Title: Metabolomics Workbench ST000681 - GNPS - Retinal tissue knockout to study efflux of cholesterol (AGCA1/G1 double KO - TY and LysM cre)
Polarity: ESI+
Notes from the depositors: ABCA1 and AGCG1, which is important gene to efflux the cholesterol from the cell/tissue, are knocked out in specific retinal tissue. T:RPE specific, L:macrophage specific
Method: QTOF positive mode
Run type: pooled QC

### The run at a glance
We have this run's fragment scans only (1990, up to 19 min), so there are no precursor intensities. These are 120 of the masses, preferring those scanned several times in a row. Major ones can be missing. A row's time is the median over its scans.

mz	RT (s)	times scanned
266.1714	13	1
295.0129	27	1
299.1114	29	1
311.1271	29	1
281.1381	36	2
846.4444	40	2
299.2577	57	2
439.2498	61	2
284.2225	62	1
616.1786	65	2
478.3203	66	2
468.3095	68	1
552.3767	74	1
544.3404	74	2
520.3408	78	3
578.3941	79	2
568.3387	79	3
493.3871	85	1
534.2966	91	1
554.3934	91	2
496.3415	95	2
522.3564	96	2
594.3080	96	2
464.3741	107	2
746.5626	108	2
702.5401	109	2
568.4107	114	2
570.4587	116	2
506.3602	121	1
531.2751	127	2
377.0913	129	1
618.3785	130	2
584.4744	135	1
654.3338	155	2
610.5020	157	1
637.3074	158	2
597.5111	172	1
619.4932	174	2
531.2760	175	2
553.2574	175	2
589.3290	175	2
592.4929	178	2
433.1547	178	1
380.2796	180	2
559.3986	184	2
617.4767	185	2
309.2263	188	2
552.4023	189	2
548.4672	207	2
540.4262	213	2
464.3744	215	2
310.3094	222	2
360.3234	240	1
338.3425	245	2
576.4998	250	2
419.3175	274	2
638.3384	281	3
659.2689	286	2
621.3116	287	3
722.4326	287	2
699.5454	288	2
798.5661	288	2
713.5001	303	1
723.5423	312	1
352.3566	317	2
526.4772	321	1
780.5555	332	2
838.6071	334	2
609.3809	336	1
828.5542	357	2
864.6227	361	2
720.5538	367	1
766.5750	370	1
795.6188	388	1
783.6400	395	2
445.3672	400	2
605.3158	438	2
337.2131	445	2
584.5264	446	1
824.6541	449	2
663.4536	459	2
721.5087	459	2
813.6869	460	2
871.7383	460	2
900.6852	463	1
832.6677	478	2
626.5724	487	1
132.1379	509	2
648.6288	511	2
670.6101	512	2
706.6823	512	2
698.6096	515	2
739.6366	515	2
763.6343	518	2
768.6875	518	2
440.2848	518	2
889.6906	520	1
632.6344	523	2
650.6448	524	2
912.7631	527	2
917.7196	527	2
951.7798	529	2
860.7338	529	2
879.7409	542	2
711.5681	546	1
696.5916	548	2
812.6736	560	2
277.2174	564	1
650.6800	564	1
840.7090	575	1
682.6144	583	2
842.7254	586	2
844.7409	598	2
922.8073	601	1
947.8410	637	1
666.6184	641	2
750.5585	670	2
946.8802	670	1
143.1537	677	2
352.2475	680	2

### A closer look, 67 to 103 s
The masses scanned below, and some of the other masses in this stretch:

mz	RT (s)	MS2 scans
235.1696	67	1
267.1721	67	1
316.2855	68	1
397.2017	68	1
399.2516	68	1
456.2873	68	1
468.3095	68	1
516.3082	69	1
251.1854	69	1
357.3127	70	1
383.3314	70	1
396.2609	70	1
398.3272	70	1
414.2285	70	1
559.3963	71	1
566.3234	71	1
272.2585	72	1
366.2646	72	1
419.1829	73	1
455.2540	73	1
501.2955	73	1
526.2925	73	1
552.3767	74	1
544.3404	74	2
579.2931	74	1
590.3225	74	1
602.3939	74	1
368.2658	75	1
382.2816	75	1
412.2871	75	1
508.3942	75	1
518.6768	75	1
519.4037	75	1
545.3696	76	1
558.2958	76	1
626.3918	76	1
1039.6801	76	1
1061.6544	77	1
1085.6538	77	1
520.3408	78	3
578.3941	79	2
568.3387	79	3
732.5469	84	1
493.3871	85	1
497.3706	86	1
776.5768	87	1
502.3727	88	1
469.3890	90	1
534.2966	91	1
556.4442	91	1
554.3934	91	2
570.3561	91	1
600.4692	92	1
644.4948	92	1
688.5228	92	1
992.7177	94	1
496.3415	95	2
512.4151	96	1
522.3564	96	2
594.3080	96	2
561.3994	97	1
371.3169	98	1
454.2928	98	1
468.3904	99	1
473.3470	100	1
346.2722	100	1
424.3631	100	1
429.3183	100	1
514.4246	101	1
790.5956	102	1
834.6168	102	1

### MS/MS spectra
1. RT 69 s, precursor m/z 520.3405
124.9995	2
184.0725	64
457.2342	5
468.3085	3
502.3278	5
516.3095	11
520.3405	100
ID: Fragments: 502.3278 C26H49NO6P+, 468.3085 C22H47NO7P+, 184.0725 C5H15NO4P+. Likely formula C26H50NO7P ([M+H]+, ion C26H51NO7P+). Likely class: Glycerophospholipids.

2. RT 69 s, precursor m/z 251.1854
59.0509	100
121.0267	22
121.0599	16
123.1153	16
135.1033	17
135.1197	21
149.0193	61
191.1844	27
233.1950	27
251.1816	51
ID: No confident match or formula.

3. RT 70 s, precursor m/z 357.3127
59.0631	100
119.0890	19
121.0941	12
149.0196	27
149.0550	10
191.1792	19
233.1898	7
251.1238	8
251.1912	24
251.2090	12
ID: Composition C20H41N2O3+; not identified further. Another ion of the same compound would help confirm this. Some main peaks are unassigned, so the spectrum may be mixed.

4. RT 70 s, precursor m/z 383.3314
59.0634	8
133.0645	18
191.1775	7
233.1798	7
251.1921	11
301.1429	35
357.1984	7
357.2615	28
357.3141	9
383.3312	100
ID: Unknown.

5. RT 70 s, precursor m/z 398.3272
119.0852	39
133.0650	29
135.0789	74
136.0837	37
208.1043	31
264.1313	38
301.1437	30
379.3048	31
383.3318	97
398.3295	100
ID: Low-mass fragments fit 119.0852 C9H11+.

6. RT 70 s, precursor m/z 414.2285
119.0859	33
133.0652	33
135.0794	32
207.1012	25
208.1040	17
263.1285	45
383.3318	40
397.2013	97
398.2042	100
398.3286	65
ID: Ion formula probably C24H32NO5+.

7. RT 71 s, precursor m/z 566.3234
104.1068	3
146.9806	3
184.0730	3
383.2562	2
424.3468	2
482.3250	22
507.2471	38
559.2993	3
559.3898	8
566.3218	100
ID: Assigned product ions: 507.2471 C25H41NaO7P+, 146.9806 C2H5NaO4P+, 104.1068 C5H14NO+. A weak lead: LPC 20:4, C28H50NO7P, [M+Na]+.

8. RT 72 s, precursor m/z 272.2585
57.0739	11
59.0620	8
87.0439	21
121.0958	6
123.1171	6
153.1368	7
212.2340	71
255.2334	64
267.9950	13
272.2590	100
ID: Ion formula probably C16H34NO2+. The call may need more than this one scan.

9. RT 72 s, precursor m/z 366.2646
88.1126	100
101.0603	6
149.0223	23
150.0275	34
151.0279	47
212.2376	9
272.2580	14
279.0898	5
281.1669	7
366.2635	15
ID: Low-mass fragments fit 101.0603 C5H9O2+, 88.1126 C5H14N+.

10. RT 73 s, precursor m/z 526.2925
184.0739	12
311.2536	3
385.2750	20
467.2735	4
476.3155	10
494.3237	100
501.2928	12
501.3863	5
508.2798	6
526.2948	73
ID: Assigned ions: 508.2798 C27H43NO6P+, 385.2750 C25H37O3+, 184.0739 C5H15NO4P+. Ion formula probably C27H45NO7P+. Some main peaks are unassigned, so the spectrum may be mixed.

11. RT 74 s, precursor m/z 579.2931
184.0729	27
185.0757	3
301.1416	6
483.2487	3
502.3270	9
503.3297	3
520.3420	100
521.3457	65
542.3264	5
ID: Ion formula probably C32H44NaO8+. The call may need more than this one scan. Some main peaks are unassigned, so the spectrum may be mixed.

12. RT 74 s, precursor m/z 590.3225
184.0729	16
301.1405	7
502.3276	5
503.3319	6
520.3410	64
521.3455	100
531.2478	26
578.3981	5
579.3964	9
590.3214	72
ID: Ion formula probably C30H50NNaO7P+.

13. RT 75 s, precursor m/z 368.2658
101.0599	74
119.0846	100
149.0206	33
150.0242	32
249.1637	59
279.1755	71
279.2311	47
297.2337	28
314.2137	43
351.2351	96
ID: Ion formula probably C17H38NO7+. The call may need more than this one scan.

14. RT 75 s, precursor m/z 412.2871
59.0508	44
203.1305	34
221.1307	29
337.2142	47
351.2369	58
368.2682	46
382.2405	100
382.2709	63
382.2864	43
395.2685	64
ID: Unassigned.

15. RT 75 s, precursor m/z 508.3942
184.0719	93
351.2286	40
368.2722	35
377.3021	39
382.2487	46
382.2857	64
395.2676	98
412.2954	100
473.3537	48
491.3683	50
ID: Precursor loses H2O + NH3 to 473.3537.

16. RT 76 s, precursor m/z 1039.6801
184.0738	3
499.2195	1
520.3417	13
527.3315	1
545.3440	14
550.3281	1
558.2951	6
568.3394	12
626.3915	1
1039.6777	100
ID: Comes out with scan 1, and together they fit one molecule, C26H50NO7P, as [M+H]+ there and [2M+H]+ here. The ion is then C52H101N2O14P2+.

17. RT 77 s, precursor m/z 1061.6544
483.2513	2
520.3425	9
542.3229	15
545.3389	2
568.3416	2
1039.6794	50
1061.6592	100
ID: Elutes with scan 1, and the two masses fit one molecule, C26H50NO7P, as [M+H]+ there and [2M+Na]+ here. So this ion is probably C52H100N2NaO14P2+.

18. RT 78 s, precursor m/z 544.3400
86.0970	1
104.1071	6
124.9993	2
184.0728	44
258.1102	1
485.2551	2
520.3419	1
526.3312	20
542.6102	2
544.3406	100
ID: Appears at about the same time as scan 7, and the two masses fit one molecule, C28H50NO7P, as [M+Na]+ there and [M+H]+ here. Fragments are those of a lysophosphatidylcholine. Mass fits LPC 20:4, C28H50NO7P, as [M+H]+.

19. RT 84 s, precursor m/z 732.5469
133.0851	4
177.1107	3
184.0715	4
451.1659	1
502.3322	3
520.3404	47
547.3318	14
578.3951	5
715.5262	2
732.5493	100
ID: Ion formula probably C36H78NO13+. The call may need more than this one scan.

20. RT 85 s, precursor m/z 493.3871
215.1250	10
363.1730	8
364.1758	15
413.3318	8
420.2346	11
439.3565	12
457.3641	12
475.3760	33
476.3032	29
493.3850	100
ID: Precursor loses H2O to 475.3760, 2 H2O to 457.3641.

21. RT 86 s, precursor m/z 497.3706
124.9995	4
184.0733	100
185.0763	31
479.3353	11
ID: Formula candidates: C24H54N2O6P+ 0.13.

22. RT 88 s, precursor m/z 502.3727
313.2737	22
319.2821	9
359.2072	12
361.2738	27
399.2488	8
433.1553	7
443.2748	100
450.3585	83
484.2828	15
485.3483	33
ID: Ion formula probably C27H52NO7+.

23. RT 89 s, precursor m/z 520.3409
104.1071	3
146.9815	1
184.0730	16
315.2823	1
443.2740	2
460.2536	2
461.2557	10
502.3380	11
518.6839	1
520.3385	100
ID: A weak lead: LPC 18:2, C26H50NO7P, [M+H]+.

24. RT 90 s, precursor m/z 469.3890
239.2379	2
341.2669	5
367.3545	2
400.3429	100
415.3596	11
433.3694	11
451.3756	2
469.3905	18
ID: Unknown.

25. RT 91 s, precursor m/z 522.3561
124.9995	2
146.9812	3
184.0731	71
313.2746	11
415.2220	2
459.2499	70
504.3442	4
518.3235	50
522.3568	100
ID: Composition C26H53NO7P+; not identified further.

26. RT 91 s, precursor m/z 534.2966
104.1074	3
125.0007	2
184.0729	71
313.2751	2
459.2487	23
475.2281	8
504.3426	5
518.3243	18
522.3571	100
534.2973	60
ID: Ion formula probably C24H50KNO7P+.

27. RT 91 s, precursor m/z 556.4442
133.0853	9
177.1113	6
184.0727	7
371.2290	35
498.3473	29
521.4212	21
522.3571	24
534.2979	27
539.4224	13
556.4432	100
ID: Assigned ions: 371.2290 C16H35O9+, 133.0853 C6H13O3+. Likely formula C28H58O9 ([M+NH4]+, ion C28H62NO9+).

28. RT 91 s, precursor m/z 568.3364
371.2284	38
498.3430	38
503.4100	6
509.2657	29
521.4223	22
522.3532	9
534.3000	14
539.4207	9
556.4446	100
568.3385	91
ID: Ion formula probably C28H52NNaO7P+.

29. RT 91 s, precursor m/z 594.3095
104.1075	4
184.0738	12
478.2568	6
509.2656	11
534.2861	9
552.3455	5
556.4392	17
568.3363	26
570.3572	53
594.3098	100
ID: Precursor loses C2H4O2 to 534.2861. Low-mass fragments fit 104.1075 C5H14NO+.

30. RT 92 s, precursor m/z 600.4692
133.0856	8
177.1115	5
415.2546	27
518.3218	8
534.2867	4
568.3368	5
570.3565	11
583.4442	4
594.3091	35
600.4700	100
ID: Assigned ions: 583.4442 C30H63O10+, 415.2546 C18H39O10+, 177.1115 C8H17O4+, 133.0856 C6H13O3+. Composition C30H66NO10+; not identified further.

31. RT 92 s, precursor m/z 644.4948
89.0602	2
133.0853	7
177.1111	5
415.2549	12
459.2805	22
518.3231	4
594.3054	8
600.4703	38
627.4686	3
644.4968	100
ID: Likely formula C32H66O11 ([M+NH4]+, ion C32H70NO11+).

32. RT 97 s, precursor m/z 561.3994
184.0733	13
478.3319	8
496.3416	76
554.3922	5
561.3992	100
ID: Ion formula probably C28H58NaO9+. Another ion of the same compound would help confirm this.

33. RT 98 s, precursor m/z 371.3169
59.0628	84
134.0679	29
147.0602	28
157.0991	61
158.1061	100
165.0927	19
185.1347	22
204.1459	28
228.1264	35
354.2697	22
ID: Not annotated.

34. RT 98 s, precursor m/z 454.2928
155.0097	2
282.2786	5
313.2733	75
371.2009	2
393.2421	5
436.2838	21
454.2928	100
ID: [M+H]+ of LPE 16:0, C21H44NO7P (rule-based lipid annotation).

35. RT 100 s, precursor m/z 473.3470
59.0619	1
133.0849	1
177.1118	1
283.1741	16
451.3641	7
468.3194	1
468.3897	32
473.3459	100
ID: Ion formula probably C24H50NaO7+.

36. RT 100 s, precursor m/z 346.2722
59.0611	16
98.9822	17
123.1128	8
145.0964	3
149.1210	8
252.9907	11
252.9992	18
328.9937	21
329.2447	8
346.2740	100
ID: Precursor loses NH3 to 329.2447. Low-mass fragments fit 145.0964 C6H13N2O2+, 59.0611 C2H7N2+.

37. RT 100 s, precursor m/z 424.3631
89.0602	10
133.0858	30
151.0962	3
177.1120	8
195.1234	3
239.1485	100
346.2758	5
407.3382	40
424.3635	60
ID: [M+NH4]+ of C22H46O6; probably Laureth-5, CCCCCCCCCCCCOCCOCCOCCOCCOCCO or a near isomer. Likely class: Organooxygen compounds.

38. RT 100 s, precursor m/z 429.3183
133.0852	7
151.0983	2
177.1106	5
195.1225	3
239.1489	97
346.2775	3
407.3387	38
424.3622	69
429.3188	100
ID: Comes out with scan 37, and the two masses fit one molecule, C22H46O6, as [M+NH4]+ there and [M+Na]+ here. The ion is then C22H46NaO6+.

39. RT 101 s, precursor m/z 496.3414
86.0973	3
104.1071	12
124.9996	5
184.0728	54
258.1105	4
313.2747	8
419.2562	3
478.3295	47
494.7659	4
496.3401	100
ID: Fragments: 478.3295 C24H49NO6P+, 419.2562 C21H40O6P+, 313.2747 C19H37O3+, 184.0728 C5H15NO4P+, 124.9996 C2H6O4P+, 104.1071 C5H14NO+. Fragments are those of a lysophosphatidylcholine. Mass fits LPC 16:0, C24H50NO7P, as [M+H]+.

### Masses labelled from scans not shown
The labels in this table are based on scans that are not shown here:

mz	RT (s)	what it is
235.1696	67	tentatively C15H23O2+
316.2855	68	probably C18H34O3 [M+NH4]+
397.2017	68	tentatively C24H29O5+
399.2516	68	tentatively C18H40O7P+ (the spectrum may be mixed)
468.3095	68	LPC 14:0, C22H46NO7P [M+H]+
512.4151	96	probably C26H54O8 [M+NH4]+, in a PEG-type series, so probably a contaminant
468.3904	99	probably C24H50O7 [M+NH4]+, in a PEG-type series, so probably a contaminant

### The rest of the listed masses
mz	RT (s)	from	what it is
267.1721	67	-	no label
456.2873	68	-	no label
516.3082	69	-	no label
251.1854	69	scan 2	no label
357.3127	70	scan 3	probably C20H41N2O3+ (the spectrum may be mixed)
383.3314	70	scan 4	no label
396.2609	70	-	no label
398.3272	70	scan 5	no label
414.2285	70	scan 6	tentatively C24H32NO5+
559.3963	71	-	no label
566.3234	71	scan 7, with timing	probably [M+Na]+ of the molecule that gives 544.3404 (LPC 20:4)
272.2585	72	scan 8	tentatively C16H34NO2+
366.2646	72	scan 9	no label
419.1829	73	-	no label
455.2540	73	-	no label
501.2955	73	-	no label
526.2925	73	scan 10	tentatively C27H45NO7P+ (the spectrum may be mixed)
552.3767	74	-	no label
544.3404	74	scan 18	LPC 20:4, C28H50NO7P [M+H]+
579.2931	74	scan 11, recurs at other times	tentatively C32H44NaO8+ (the spectrum may be mixed) (perhaps background, or a peak's tail)
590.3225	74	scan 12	tentatively C30H50NNaO7P+
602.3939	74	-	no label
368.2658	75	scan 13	tentatively C17H38NO7+
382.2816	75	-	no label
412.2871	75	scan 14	no label
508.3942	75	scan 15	no label
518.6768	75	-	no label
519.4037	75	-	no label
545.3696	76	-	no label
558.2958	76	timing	probably [M+K]+ of the molecule that gives 520.3408 (tentatively LPC 18:2)
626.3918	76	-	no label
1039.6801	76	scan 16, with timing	probably [2M+H]+ of the molecule that gives 520.3408 (tentatively LPC 18:2)
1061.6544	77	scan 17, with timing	probably [2M+Na]+ of the molecule that gives 520.3408 (tentatively LPC 18:2)
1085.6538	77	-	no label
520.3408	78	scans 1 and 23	tentatively LPC 18:2, C26H50NO7P [M+H]+
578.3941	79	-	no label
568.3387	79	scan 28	tentatively C28H52NNaO7P+
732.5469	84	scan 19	tentatively C36H78NO13+
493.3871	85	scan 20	no label
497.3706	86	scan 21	no label
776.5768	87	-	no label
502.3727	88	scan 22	tentatively C27H52NO7+
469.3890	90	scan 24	no label
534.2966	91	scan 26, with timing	probably [M+K]+ of the molecule that gives 496.3415 (LPC 16:0)
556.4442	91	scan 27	probably C28H58O9 [M+NH4]+, in a PEG-type series, so probably a contaminant
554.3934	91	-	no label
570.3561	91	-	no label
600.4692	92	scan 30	probably C30H66NO10+
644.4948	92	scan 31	probably C32H66O11 [M+NH4]+
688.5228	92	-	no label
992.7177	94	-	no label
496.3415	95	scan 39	LPC 16:0, C24H50NO7P [M+H]+
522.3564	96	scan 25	probably C26H53NO7P+
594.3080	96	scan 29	no label
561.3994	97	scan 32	tentatively C28H58NaO9+
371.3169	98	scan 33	no label
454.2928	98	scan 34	LPE 16:0, C21H44NO7P [M+H]+
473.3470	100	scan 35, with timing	probably [M+Na]+ of the molecule that gives 468.3904 (C24H50O7), in a PEG-type series, so probably a contaminant
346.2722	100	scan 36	no label
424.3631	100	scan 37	likely Laureth-5 or an isomer, C22H46O6 [M+NH4]+, usually a lab contaminant
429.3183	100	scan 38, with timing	probably [M+Na]+ of the molecule that gives 424.3631 (likely Laureth-5 or an isomer), usually a lab contaminant
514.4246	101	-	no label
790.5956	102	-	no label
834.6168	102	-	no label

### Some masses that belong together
- At 74 s, 2 masses probably come from one molecule, LPC 20:4 (C28H50NO7P): 544.3404 [M+H]+ and 566.3234 [M+Na]+.
- At 78 s, 4 masses probably come from one molecule, tentatively LPC 18:2 (C26H50NO7P): 520.3408 [M+H]+, 558.2958 [M+K]+, 1039.6801 [2M+H]+ and 1061.6544 [2M+Na]+.
- At 95 s, 2 masses probably come from one molecule, LPC 16:0 (C24H50NO7P): 496.3415 [M+H]+ and 534.2966 [M+K]+.
- At 99 s, 2 masses probably come from one molecule, C24H50O7, in a PEG-type series, so probably a contaminant: 468.3904 [M+NH4]+ and 473.3470 [M+Na]+.
- At 100 s, 2 masses probably come from one molecule, likely Laureth-5 or an isomer (C22H46O6), usually a lab contaminant: 424.3631 [M+NH4]+ and 429.3183 [M+Na]+.